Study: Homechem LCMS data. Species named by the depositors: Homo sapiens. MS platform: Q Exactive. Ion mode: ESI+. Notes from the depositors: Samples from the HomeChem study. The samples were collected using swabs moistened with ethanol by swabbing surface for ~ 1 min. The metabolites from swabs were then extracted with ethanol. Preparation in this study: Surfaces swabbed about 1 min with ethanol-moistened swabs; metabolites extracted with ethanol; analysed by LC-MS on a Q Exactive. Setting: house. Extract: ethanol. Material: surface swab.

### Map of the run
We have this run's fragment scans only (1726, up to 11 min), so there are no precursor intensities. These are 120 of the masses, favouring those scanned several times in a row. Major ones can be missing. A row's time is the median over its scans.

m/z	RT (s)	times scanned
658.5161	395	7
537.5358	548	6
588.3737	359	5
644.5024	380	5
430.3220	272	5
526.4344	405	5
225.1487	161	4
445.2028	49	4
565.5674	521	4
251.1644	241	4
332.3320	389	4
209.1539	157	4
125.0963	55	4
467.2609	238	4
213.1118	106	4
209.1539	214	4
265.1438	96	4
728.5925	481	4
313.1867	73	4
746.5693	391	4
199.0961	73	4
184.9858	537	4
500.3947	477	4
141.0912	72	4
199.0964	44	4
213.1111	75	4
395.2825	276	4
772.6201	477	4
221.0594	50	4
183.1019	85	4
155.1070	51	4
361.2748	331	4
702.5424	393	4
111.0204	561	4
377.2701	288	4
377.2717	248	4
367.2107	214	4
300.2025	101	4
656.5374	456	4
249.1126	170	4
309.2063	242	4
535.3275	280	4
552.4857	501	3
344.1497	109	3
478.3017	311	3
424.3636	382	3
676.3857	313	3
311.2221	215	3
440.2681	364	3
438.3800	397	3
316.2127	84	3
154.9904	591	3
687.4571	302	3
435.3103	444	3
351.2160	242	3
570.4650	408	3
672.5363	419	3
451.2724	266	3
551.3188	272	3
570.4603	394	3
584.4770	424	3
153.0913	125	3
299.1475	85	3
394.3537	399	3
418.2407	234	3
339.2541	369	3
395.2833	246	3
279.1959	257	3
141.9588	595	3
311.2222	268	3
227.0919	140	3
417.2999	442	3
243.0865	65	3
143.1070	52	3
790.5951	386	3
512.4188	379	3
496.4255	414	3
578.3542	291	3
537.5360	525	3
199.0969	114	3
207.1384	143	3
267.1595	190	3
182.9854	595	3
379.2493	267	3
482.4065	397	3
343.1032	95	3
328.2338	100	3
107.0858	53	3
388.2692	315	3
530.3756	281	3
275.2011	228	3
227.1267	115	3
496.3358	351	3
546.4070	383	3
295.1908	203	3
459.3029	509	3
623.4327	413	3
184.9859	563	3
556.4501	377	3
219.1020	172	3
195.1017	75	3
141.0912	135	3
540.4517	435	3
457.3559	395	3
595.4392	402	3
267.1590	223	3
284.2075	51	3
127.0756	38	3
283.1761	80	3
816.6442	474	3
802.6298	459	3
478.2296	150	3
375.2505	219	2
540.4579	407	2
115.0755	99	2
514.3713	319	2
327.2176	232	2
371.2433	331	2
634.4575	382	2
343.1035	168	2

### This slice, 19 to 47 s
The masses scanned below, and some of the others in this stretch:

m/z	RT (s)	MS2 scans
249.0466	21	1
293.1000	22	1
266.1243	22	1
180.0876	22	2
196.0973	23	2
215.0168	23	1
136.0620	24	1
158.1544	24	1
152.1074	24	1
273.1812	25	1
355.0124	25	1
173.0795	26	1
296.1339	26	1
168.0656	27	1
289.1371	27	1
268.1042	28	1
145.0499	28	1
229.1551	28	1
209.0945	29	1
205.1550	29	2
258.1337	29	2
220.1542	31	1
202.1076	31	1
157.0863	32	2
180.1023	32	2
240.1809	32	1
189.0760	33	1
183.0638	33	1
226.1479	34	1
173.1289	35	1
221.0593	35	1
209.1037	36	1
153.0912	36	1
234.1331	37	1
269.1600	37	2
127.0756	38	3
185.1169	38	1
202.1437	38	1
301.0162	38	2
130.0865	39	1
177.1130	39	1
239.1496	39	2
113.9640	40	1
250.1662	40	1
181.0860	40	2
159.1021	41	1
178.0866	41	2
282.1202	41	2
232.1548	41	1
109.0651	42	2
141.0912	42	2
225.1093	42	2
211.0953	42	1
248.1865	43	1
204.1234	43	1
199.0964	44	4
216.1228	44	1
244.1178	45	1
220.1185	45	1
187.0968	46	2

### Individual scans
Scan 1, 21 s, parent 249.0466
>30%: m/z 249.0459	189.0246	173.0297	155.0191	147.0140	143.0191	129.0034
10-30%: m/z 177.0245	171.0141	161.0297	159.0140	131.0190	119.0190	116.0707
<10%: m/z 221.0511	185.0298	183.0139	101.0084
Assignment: Mass differences fit C2H4O2 to 189.0246. Formula: undetermined. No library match.

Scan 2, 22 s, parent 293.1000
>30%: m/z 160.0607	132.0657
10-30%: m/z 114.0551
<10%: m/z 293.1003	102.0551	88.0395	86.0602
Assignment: [M+H]+ of C10H16N2O8: EDTA, O=C(O)CN(CCN(CC(=O)O)CC(=O)O)CC(=O)O. Likely class: Carboxylic acids and derivatives.
Ranked candidates for C10H16N2O8 [M+H]+:
- EDTA, O=C(O)CN(CCN(CC(=O)O)CC(=O)O)CC(=O)O: 0.94
- other: 0.06
Peaks:
- 86.0602 C4H8NO+
- 88.0395 C3H6NO2+
- 102.0551 C4H8NO2+ loss of C6H9NO6
- 114.0551 C5H8NO2+ loss of C5H9NO6
- 132.0657 C5H10NO3+ loss of C5H7NO5
- 160.0607 C6H10NO4+ (*CCN(CC(=O)O)CC(=O)O)
- 293.1003 C10H17N2O8+ precursor

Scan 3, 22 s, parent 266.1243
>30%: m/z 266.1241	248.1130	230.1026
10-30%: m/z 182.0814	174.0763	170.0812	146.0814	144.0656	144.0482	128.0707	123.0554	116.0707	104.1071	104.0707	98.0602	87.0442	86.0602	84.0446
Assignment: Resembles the [M+H]+ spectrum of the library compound (O=CC(NCC(O)C(O)CO)C(O)C(O)C(O)CO, m/z 284.1340); the precursor differs by -H2O. 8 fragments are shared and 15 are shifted. Ion formula C10H20NO7+. The link is tentative.
Peaks:
- 84.0446 C4H6NO+ loss of C6H14O6
- 86.0602 C4H8NO+ loss of C6H12O6
- 87.0442 C4H7O2+ loss of C6H13NO5
- 98.0602 C5H8NO+ loss of C5H12O6
- 104.0707 C4H10NO2+ loss of C6H10O5
- 116.0707 C5H10NO2+ loss of C5H10O5
- 128.0707 C6H10NO2+ loss of C4H10O5
- 144.0656 C6H10NO3+ loss of C4H10O4
- 146.0814 C6H12NO3+ loss of C4H8O4
- 170.0812 C8H12NO3+
- 174.0763 C7H12NO4+ loss of C3H8O3
- 182.0814 C9H12NO3+
- 230.1026 C10H16NO5+ loss of 2 H2O
- 248.1130 C10H18NO6+ loss of H2O
- 266.1241 C10H20NO7+ precursor

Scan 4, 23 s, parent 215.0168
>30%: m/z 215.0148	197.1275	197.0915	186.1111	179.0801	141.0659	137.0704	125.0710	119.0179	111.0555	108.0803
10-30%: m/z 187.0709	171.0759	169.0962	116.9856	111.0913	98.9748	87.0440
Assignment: Low-mass fragments fit 87.0440 C4H7O2+. Formula: undetermined. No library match.

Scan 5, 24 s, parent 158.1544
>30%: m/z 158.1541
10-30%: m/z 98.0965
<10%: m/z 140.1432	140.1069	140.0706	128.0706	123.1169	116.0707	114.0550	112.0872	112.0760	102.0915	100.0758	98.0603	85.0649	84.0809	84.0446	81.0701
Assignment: C9H20NO+; most likely C9H19NO as [M+H]+. No structure assigned.
Peaks:
- 81.0701 C6H9+
- 84.0809 C5H10N+ loss of C4H10O
- 85.0649 C5H9O+ loss of C4H11N
- 98.0965 C6H12N+ loss of C3H8O
- 100.0758 C5H10NO+ loss of C4H10
- 102.0915 C5H12NO+ loss of C4H8
- 123.1169 C9H15+ loss of H2O + NH3
- 140.1432 C9H18N+ loss of H2O
- 158.1541 C9H20NO+ precursor

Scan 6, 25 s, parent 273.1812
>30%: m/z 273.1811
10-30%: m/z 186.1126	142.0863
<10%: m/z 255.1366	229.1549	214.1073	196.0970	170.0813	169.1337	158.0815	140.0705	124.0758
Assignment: The ion is C13H25N2O4+.
Peaks:
- 124.0758 C7H10NO+ loss of C6H15NO3
- 140.0705 C7H10NO2+ loss of C6H15NO2
- 142.0863 C7H12NO2+ loss of C6H13NO2
- 158.0815 C7H12NO3+ loss of C6H13NO
- 170.0813 C8H12NO3+ loss of C5H13NO
- 186.1126 C9H16NO3+ loss of C4H9NO
- 196.0970 C10H14NO3+
- 214.1073 C10H16NO4+ loss of C3H9N
- 229.1549 C11H21N2O3+ loss of C2H4O
- 273.1811 C13H25N2O4+ precursor

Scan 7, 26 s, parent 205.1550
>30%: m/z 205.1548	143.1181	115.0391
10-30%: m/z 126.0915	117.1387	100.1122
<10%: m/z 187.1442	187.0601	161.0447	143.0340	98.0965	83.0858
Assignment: [M+H]+ of C9H20N2O3; best candidate, uncertain: 2-hydroxyethyl N-(6-aminohexyl)carbamate, NCCCCCCNC(=O)OCCO. Likely class: Carboxylic acids and derivatives.
Ranked candidates for C9H20N2O3 [M+H]+:
- 2-hydroxyethyl N-(6-aminohexyl)carbamate, NCCCCCCNC(=O)OCCO: 0.64
- NCCCCCCNC(=O)C(O)CO (in silico): 0.03
- other: 0.33
Peaks:
- 83.0858 C6H11+ loss of C3H10N2O3
- 98.0965 C6H12N+ loss of C3H9NO3
- 100.1122 C6H14N+ loss of C3H7NO3
- 117.1387 C6H17N2+ loss of C3H4O3
- 126.0915 C7H12NO+
- 143.1181 C7H15N2O+ loss of C2H6O2
- 205.1548 C9H21N2O3+ precursor

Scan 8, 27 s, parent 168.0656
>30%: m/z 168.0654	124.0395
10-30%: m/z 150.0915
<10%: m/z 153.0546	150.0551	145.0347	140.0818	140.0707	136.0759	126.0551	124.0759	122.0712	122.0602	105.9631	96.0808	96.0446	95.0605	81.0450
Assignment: The ion is C8H10NO3+. Possibly formed in the source.
Peaks:
- 96.0446 C5H6NO+ loss of C3H4O2
- 96.0808 C6H10N+ loss of C2O3
- 122.0602 C7H8NO+ loss of CH2O2
- 124.0395 C6H6NO2+ loss of C2H4O
- 124.0759 C7H10NO+ loss of CO2
- 126.0551 C6H8NO2+ loss of C2H2O
- 140.0707 C7H10NO2+ loss of CO
- 150.0551 C8H8NO2+ loss of H2O
- 168.0654 C8H10NO3+ precursor

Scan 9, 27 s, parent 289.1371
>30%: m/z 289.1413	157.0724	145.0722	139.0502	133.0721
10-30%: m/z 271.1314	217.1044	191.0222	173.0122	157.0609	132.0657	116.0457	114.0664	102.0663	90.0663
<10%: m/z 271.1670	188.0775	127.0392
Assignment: Best ion formula, uncertain: C8H17N8O4+.
Peaks:
- 102.0663 C3H8N3O+ loss of C5H9N5O3
- 114.0664 C4H8N3O+ loss of C4H9N5O3
- 116.0457 C3H6N3O2+ loss of C5H11N5O2
- 145.0722 C4H9N4O2+ loss of C4H8N4O2
- 157.0724 C5H9N4O2+ loss of C3H8N4O2
- 188.0775 C5H10N5O3+ loss of C3H7N3O
- 217.1044 C6H13N6O3+ loss of C2H4N2O

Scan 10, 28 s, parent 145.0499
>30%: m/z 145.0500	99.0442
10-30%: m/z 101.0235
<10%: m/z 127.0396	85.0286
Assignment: The ion is C6H9O4+.
Peaks:
- 85.0286 C4H5O2+ loss of C2H4O2
- 99.0442 C5H7O2+ loss of CH2O2
- 101.0235 C4H5O3+ loss of C2H4O
- 127.0396 C6H7O3+ loss of H2O
- 145.0500 C6H9O4+ precursor

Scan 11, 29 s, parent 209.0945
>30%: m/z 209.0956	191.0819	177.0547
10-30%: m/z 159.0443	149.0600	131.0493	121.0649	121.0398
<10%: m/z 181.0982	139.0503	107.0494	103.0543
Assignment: Low-mass fragments fit 121.0649 C8H9O+, 103.0543 C8H7+. Formula: undetermined. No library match.

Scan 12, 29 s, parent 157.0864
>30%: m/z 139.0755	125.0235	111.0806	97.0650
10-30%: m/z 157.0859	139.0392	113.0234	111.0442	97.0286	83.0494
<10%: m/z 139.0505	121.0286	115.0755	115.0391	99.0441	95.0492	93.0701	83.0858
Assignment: The ion is C8H13O3+.
Peaks:
- 83.0494 C5H7O+ loss of C3H6O2
- 83.0858 C6H11+ loss of C2H2O3
- 93.0701 C7H9+ loss of CH2O2 + H2O
- 95.0492 C6H7O+ loss of C2H6O2
- 97.0286 C5H5O2+ loss of C3H8O
- 97.0650 C6H9O+ loss of C2H4O2
- 99.0441 C5H7O2+ loss of C3H6O
- 111.0442 C6H7O2+ loss of C2H6O
- 111.0806 C7H11O+ loss of CH2O2
- 113.0234 C5H5O3+ loss of C3H8
- 115.0391 C5H7O3+ loss of C3H6
- 115.0755 C6H11O2+ loss of C2H2O
- 139.0755 C8H11O2+ loss of H2O
- 157.0859 C8H13O3+ precursor

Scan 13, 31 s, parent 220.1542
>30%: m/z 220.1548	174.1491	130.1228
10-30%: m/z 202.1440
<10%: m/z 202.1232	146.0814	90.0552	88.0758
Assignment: C10H22NO4+; most likely C10H21NO4 as [M+H]+. No structure assigned. Likely class: Carboxylic acids and derivatives.
Peaks:
- 130.1228 C7H16NO+ loss of C3H6O3
- 146.0814 C6H12NO3+ loss of C4H10O
- 174.1491 C9H20NO2+ loss of CH2O2
- 202.1440 C10H20NO3+ loss of H2O
- 220.1548 C10H22NO4+ precursor

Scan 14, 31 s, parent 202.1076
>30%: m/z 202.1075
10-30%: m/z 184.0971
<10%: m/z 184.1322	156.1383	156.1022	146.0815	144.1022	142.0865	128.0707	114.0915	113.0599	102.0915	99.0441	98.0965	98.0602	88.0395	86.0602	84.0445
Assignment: The ion is C9H16NO4+.
Peaks:
- 84.0445 C4H6NO+ loss of C5H10O3
- 86.0602 C4H8NO+ loss of C5H8O3
- 88.0395 C3H6NO2+ loss of C6H10O2
- 98.0602 C5H8NO+ loss of C4H8O3
- 98.0965 C6H12N+ loss of C3H4O4
- 99.0441 C5H7O2+ loss of C4H9NO2
- 102.0915 C5H12NO+ loss of C4H4O3
- 113.0599 C6H9O2+ loss of C3H7NO2
- 114.0915 C6H12NO+ loss of C3H4O3
- 128.0707 C6H10NO2+ loss of C3H6O2
- 142.0865 C7H12NO2+ loss of C2H4O2
- 144.1022 C7H14NO2+ loss of C2H2O2
- 146.0815 C6H12NO3+ loss of C3H4O
- 156.1022 C8H14NO2+ loss of CH2O2
- 184.0971 C9H14NO3+ loss of H2O
- 202.1075 C9H16NO4+ precursor

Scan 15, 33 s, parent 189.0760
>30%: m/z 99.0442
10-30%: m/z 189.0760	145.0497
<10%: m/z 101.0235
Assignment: Best ion formula, uncertain: C8H13O5+.
Peaks:
- 99.0442 C5H7O2+ loss of C3H6O3
- 101.0235 C4H5O3+ loss of C4H8O2
- 145.0497 C6H9O4+ loss of C2H4O
- 189.0760 C8H13O5+ precursor

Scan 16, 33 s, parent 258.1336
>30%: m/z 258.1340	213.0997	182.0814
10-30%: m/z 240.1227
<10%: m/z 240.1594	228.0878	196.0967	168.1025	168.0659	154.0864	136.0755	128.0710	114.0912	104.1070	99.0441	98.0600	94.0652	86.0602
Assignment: C12H20NO5+; most likely C12H19NO5 as [M+H]+. No structure assigned.
Peaks:
- 86.0602 C4H8NO+ loss of C8H12O4
- 94.0652 C6H8N+ loss of C6H12O5
- 98.0600 C5H8NO+ loss of C7H12O4
- 99.0441 C5H7O2+ loss of C7H13NO3
- 104.1070 C5H14NO+ loss of C7H6O4
- 114.0912 C6H12NO+ loss of C6H8O4
- 128.0710 C6H10NO2+ loss of C6H10O3
- 136.0755 C8H10NO+ loss of C4H10O4
- 154.0864 C8H12NO2+ loss of C4H8O3
- 168.0659 C8H10NO3+ loss of C4H10O2
- 168.1025 C9H14NO2+ loss of C3H6O3
- 182.0814 C9H12NO3+ loss of C3H8O2
- 196.0967 C10H14NO3+ loss of C2H6O2
- 213.0997 C10H15NO4+•
- 228.0878 C10H14NO5+ loss of C2H6
- 240.1227 C12H18NO4+ loss of H2O
- 258.1340 C12H20NO5+ precursor

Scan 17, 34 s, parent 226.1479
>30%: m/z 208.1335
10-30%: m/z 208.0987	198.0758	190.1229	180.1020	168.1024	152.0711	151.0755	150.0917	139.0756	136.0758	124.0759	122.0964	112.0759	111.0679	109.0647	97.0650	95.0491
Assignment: Formula: undetermined. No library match.

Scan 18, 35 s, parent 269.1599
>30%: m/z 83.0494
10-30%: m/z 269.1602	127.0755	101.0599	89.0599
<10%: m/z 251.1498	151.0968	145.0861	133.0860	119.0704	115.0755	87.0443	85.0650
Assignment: C11H25O7+; most likely C11H24O7 as [M+H]+. No structure assigned. Likely class: Organooxygen compounds.
Ranked candidates for C11H24O7 [M+H]+:
- OCCOCCOCCOCC(CO)(CO)CO: 0.14
- OCCOCC(CO)(COCCO)COCCO: 0.03
- OCCOCCC(O)C(O)(CO)CCOCCO: 0.03
- other: 0.80
Peaks:
- 83.0494 C5H7O+
- 87.0443 C4H7O2+
- 89.0599 C4H9O2+ loss of C7H16O5
- 101.0599 C5H9O2+
- 115.0755 C6H11O2+
- 127.0755 C7H11O2+
- 133.0860 C6H13O3+ loss of C5H12O4
- 145.0861 C7H13O3+
- 151.0968 C6H15O4+ loss of C5H10O3
- 251.1498 C11H23O6+ loss of H2O
- 269.1602 C11H25O7+ precursor

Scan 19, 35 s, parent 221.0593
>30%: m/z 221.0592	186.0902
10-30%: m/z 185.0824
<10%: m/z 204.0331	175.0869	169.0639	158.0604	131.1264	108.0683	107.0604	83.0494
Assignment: The ion is C10H10ClN4+.
Peaks:
- 107.0604 C6H7N2+ loss of C4H3ClN2
- 185.0824 C10H9N4+ loss of HCl
- 186.0902 C10H10N4+•
- 221.0592 C10H10ClN4+ precursor

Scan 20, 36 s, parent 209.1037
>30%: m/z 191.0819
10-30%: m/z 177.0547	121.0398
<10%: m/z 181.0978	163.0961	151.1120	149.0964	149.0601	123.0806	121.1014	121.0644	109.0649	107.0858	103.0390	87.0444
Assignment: Low-mass fragments fit 103.0390 C4H7O3+, 87.0444 C4H7O2+. Formula: undetermined. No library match.

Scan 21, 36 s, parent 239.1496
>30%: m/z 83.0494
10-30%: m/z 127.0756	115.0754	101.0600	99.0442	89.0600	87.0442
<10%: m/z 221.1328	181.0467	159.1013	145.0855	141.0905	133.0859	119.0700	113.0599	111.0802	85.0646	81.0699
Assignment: C10H23O6+; most likely C10H22O6 as [M+H]+. No structure assigned.
Peaks:
- 81.0699 C6H9+
- 83.0494 C5H7O+
- 85.0646 C5H9O+
- 87.0442 C4H7O2+
- 89.0600 C4H9O2+ loss of C6H14O4
- 99.0442 C5H7O2+
- 101.0600 C5H9O2+
- 111.0802 C7H11O+
- 113.0599 C6H9O2+
- 115.0754 C6H11O2+
- 119.0700 C5H11O3+ loss of C5H12O3
- 127.0756 C7H11O2+
- 133.0859 C6H13O3+ loss of C4H10O3
- 141.0905 C8H13O2+
- 145.0855 C7H13O3+
- 159.1013 C8H15O3+

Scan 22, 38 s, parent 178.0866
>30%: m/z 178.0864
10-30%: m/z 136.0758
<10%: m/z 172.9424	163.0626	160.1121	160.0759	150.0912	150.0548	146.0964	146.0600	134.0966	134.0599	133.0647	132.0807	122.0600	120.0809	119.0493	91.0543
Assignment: C10H12NO2+; most likely C10H11NO2 as [M+H]+. No structure assigned.
Ranked candidates for C10H11NO2 [M+H]+:
- 5-Hydroxytryptophol, OCCc1c[nH]c2ccc(O)cc12: 0.14
- other: 0.86
Peaks:
- 91.0543 C7H7+ loss of C3H5NO2
- 119.0493 C8H7O+ loss of C2H5NO
- 120.0809 C8H10N+ loss of C2H2O2
- 122.0600 C7H8NO+ loss of C3H4O
- 132.0807 C9H10N+ loss of CH2O2
- 133.0647 C9H9O+ loss of CH3NO
- 134.0599 C8H8NO+ loss of C2H4O
- 134.0966 C9H12N+ loss of CO2
- 136.0758 C8H10NO+ loss of C2H2O
- 146.0600 C9H8NO+ loss of CH4O
- 150.0548 C8H8NO2+ loss of C2H4
- 150.0912 C9H12NO+ loss of CO
- 160.0759 C10H10NO+ loss of H2O
- 163.0626 C9H9NO2+•
- 178.0864 C10H12NO2+ precursor

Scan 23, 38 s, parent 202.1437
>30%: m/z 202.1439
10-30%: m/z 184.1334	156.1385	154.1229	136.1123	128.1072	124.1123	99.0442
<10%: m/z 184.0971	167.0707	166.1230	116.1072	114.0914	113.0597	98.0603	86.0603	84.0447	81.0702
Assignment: The ion is C10H20NO3+.
Peaks:
- 81.0702 C6H9+ loss of C4H11NO3
- 84.0447 C4H6NO+ loss of C6H14O2
- 86.0603 C4H8NO+ loss of C6H12O2
- 98.0603 C5H8NO+ loss of C5H12O2
- 99.0442 C5H7O2+ loss of C5H13NO
- 113.0597 C6H9O2+ loss of C4H11NO
- 114.0914 C6H12NO+ loss of C4H8O2
- 116.1072 C6H14NO+ loss of C4H6O2
- 124.1123 C8H14N+ loss of C2H6O3
- 128.1072 C7H14NO+ loss of C3H6O2
- 136.1123 C9H14N+
- 154.1229 C9H16NO+ loss of CH4O2
- 156.1385 C9H18NO+ loss of CH2O2
- 166.1230 C10H16NO+ loss of 2 H2O
- 184.1334 C10H18NO2+ loss of H2O
- 202.1439 C10H20NO3+ precursor

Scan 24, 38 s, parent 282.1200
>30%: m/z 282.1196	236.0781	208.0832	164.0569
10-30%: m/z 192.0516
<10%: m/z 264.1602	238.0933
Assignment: C11H16N5O4+; most likely C11H15N5O4 as [M+H]+. No structure assigned. Likely class: Imidazopyrimidines.
Peaks:
- 164.0569 C6H6N5O+ loss of C5H10O3
- 192.0516 C7H6N5O2+ loss of C4H10O2
- 208.0832 C8H10N5O2+ loss of C3H6O2
- 236.0781 C9H10N5O3+ loss of C2H6O
- 238.0933 C9H12N5O3+ loss of C2H4O
- 282.1196 C11H16N5O4+ precursor

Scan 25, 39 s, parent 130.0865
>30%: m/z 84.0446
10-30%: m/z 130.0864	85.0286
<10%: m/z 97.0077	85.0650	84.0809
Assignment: The ion is C6H12NO2+.
Peaks:
- 84.0446 C4H6NO+ loss of C2H6O
- 84.0809 C5H10N+ loss of CH2O2
- 85.0286 C4H5O2+ loss of C2H7N
- 85.0650 C5H9O+ loss of CH3NO
- 130.0864 C6H12NO2+ precursor

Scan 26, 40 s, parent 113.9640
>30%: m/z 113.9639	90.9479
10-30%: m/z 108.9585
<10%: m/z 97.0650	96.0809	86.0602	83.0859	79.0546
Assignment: Formula: undetermined. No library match.

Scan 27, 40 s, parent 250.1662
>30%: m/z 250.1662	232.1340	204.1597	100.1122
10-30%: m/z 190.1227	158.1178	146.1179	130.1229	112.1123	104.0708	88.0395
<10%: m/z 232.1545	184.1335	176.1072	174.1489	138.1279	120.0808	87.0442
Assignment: C11H24NO5+; most likely C11H23NO5 as [M+H]+. No structure assigned. Likely class: Carboxylic acids and derivatives.
Ranked candidates for C11H23NO5 [M+H]+:
- CCCCCC(NCC(O)C(O)CO)C(=O)O (in silico): 0.09
- CCCCCC(NC(CO)(CO)CO)C(=O)O (in silico): 0.03
- other: 0.88
Peaks:
- 87.0442 C4H7O2+ loss of C7H17NO3
- 88.0395 C3H6NO2+ loss of C8H18O3
- 100.1122 C6H14N+ loss of C5H10O5
- 104.0708 C4H10NO2+ loss of C7H14O3
- 112.1123 C7H14N+ loss of C4H10O5
- 120.0808 C8H10N+
- 130.1229 C7H16NO+ loss of C4H8O4
- 138.1279 C9H16N+
- 146.1179 C7H16NO2+ loss of C4H8O3
- 158.1178 C8H16NO2+ loss of C3H8O3
- 174.1489 C9H20NO2+ loss of C2H4O3
- 184.1335 C10H18NO2+
- 204.1597 C10H22NO3+ loss of CH2O2
- 232.1545 C11H22NO4+ loss of H2O
- 250.1662 C11H24NO5+ precursor

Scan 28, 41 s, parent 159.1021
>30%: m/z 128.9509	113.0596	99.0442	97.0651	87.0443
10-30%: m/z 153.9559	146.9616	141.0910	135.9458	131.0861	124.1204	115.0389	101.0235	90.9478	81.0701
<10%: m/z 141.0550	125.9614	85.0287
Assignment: C8H15O3+; most likely C8H14O3 as [M+H]+. No structure assigned.
Peaks:
- 81.0701 C6H9+ loss of C2H6O3
- 85.0287 C4H5O2+ loss of C4H10O
- 87.0443 C4H7O2+ loss of C4H8O
- 97.0651 C6H9O+ loss of C2H6O2
- 99.0442 C5H7O2+ loss of C3H8O
- 101.0235 C4H5O3+ loss of C4H10
- 113.0596 C6H9O2+ loss of C2H6O
- 115.0389 C5H7O3+ loss of C3H8
- 141.0910 C8H13O2+ loss of H2O

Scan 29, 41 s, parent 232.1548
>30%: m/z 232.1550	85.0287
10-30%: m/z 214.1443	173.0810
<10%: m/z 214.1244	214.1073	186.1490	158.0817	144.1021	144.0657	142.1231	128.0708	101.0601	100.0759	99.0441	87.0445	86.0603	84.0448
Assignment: [M+H]+ of CAR 4:0, C11H21NO4 (rule-based lipid annotation).
Peaks:
- 84.0448 C4H6NO+ loss of C7H16O3
- 85.0287 C4H5O2+ loss of C7H17NO2
- 86.0603 C4H8NO+ loss of C7H14O3
- 87.0445 C4H7O2+ loss of C7H15NO2
- 99.0441 C5H7O2+ loss of C6H15NO2
- 100.0759 C5H10NO+ loss of C6H12O3
- 101.0601 C5H9O2+ loss of C6H13NO2
- 128.0708 C6H10NO2+ loss of C5H12O2
- 142.1231 C8H16NO+ loss of C3H6O3
- 144.0657 C6H10NO3+ loss of C5H12O
- 144.1021 C7H14NO2+ loss of C4H8O2
- 158.0817 C7H12NO3+ loss of C4H10O
- 173.0810 C8H13O4+ loss of C3H9N
- 186.1490 C10H20NO2+ loss of CH2O2
- 214.1443 C11H20NO3+ loss of H2O
- 232.1550 C11H22NO4+ precursor

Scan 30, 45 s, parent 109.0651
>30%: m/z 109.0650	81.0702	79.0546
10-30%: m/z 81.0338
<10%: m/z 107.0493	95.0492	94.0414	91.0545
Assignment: The ion is C7H9O+.
Peaks:
- 79.0546 C6H7+ loss of CH2O
- 81.0338 C5H5O+ loss of C2H4
- 81.0702 C6H9+ loss of CO
- 91.0545 C7H7+ loss of H2O
- 95.0492 C6H7O+ loss of CH2
- 109.0650 C7H9O+ precursor

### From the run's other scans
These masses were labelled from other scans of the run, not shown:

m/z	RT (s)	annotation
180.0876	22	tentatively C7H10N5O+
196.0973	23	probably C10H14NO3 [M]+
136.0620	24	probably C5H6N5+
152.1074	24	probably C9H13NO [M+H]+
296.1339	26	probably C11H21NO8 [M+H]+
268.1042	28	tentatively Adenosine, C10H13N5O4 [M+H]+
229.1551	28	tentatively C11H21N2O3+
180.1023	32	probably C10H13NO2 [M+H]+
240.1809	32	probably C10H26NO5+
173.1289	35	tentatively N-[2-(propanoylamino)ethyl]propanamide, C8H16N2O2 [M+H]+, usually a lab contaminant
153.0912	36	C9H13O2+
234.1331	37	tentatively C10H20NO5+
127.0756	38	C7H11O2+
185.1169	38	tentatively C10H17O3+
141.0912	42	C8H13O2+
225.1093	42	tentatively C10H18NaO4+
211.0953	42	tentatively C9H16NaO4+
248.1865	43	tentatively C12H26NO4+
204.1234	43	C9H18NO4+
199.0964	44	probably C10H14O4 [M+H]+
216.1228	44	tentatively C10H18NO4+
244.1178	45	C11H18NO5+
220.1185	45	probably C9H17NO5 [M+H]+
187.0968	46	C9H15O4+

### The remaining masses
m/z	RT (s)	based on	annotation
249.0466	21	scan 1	unassigned
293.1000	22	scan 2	EDTA, C10H16N2O8 [M+H]+, usually a lab contaminant
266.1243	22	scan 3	C10H20NO7+
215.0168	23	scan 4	unassigned
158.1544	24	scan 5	probably C9H19NO [M+H]+
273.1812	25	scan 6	C13H25N2O4+
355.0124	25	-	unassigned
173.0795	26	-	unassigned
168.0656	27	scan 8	C8H10NO3+
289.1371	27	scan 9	tentatively C8H17N8O4+
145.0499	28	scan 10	C6H9O4+
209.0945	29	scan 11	unassigned
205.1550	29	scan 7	tentatively 2-hydroxyethyl N-(6-aminohexyl)carbamate, C9H20N2O3 [M+H]+
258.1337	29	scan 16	probably C12H19NO5 [M+H]+
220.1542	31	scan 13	probably C10H21NO4 [M+H]+
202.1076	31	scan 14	C9H16NO4+
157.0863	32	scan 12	C8H13O3+
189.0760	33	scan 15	tentatively C8H13O5+
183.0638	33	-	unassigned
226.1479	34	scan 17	unassigned
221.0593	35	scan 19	C10H10ClN4+
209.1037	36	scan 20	unassigned
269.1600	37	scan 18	probably C11H24O7 [M+H]+
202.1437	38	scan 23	C10H20NO3+
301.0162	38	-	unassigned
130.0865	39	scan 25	C6H12NO2+
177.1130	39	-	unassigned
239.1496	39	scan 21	probably C10H22O6 [M+H]+
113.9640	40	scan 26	unassigned
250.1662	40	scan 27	probably C11H23NO5 [M+H]+
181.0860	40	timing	probably [M+H-H2O]+ of the molecule that gives 199.0964 (C10H14O4)
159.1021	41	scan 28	probably C8H14O3 [M+H]+
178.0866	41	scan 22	probably C10H11NO2 [M+H]+
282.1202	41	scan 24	probably C11H15N5O4 [M+H]+
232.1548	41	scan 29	CAR 4:0, C11H21NO4 [M+H]+
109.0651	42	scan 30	C7H9O+

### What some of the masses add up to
- At 44 s, 2 masses probably come from one molecule, C10H14O4: 199.0964 [M+H]+ and 181.0860 [M+H-H2O]+.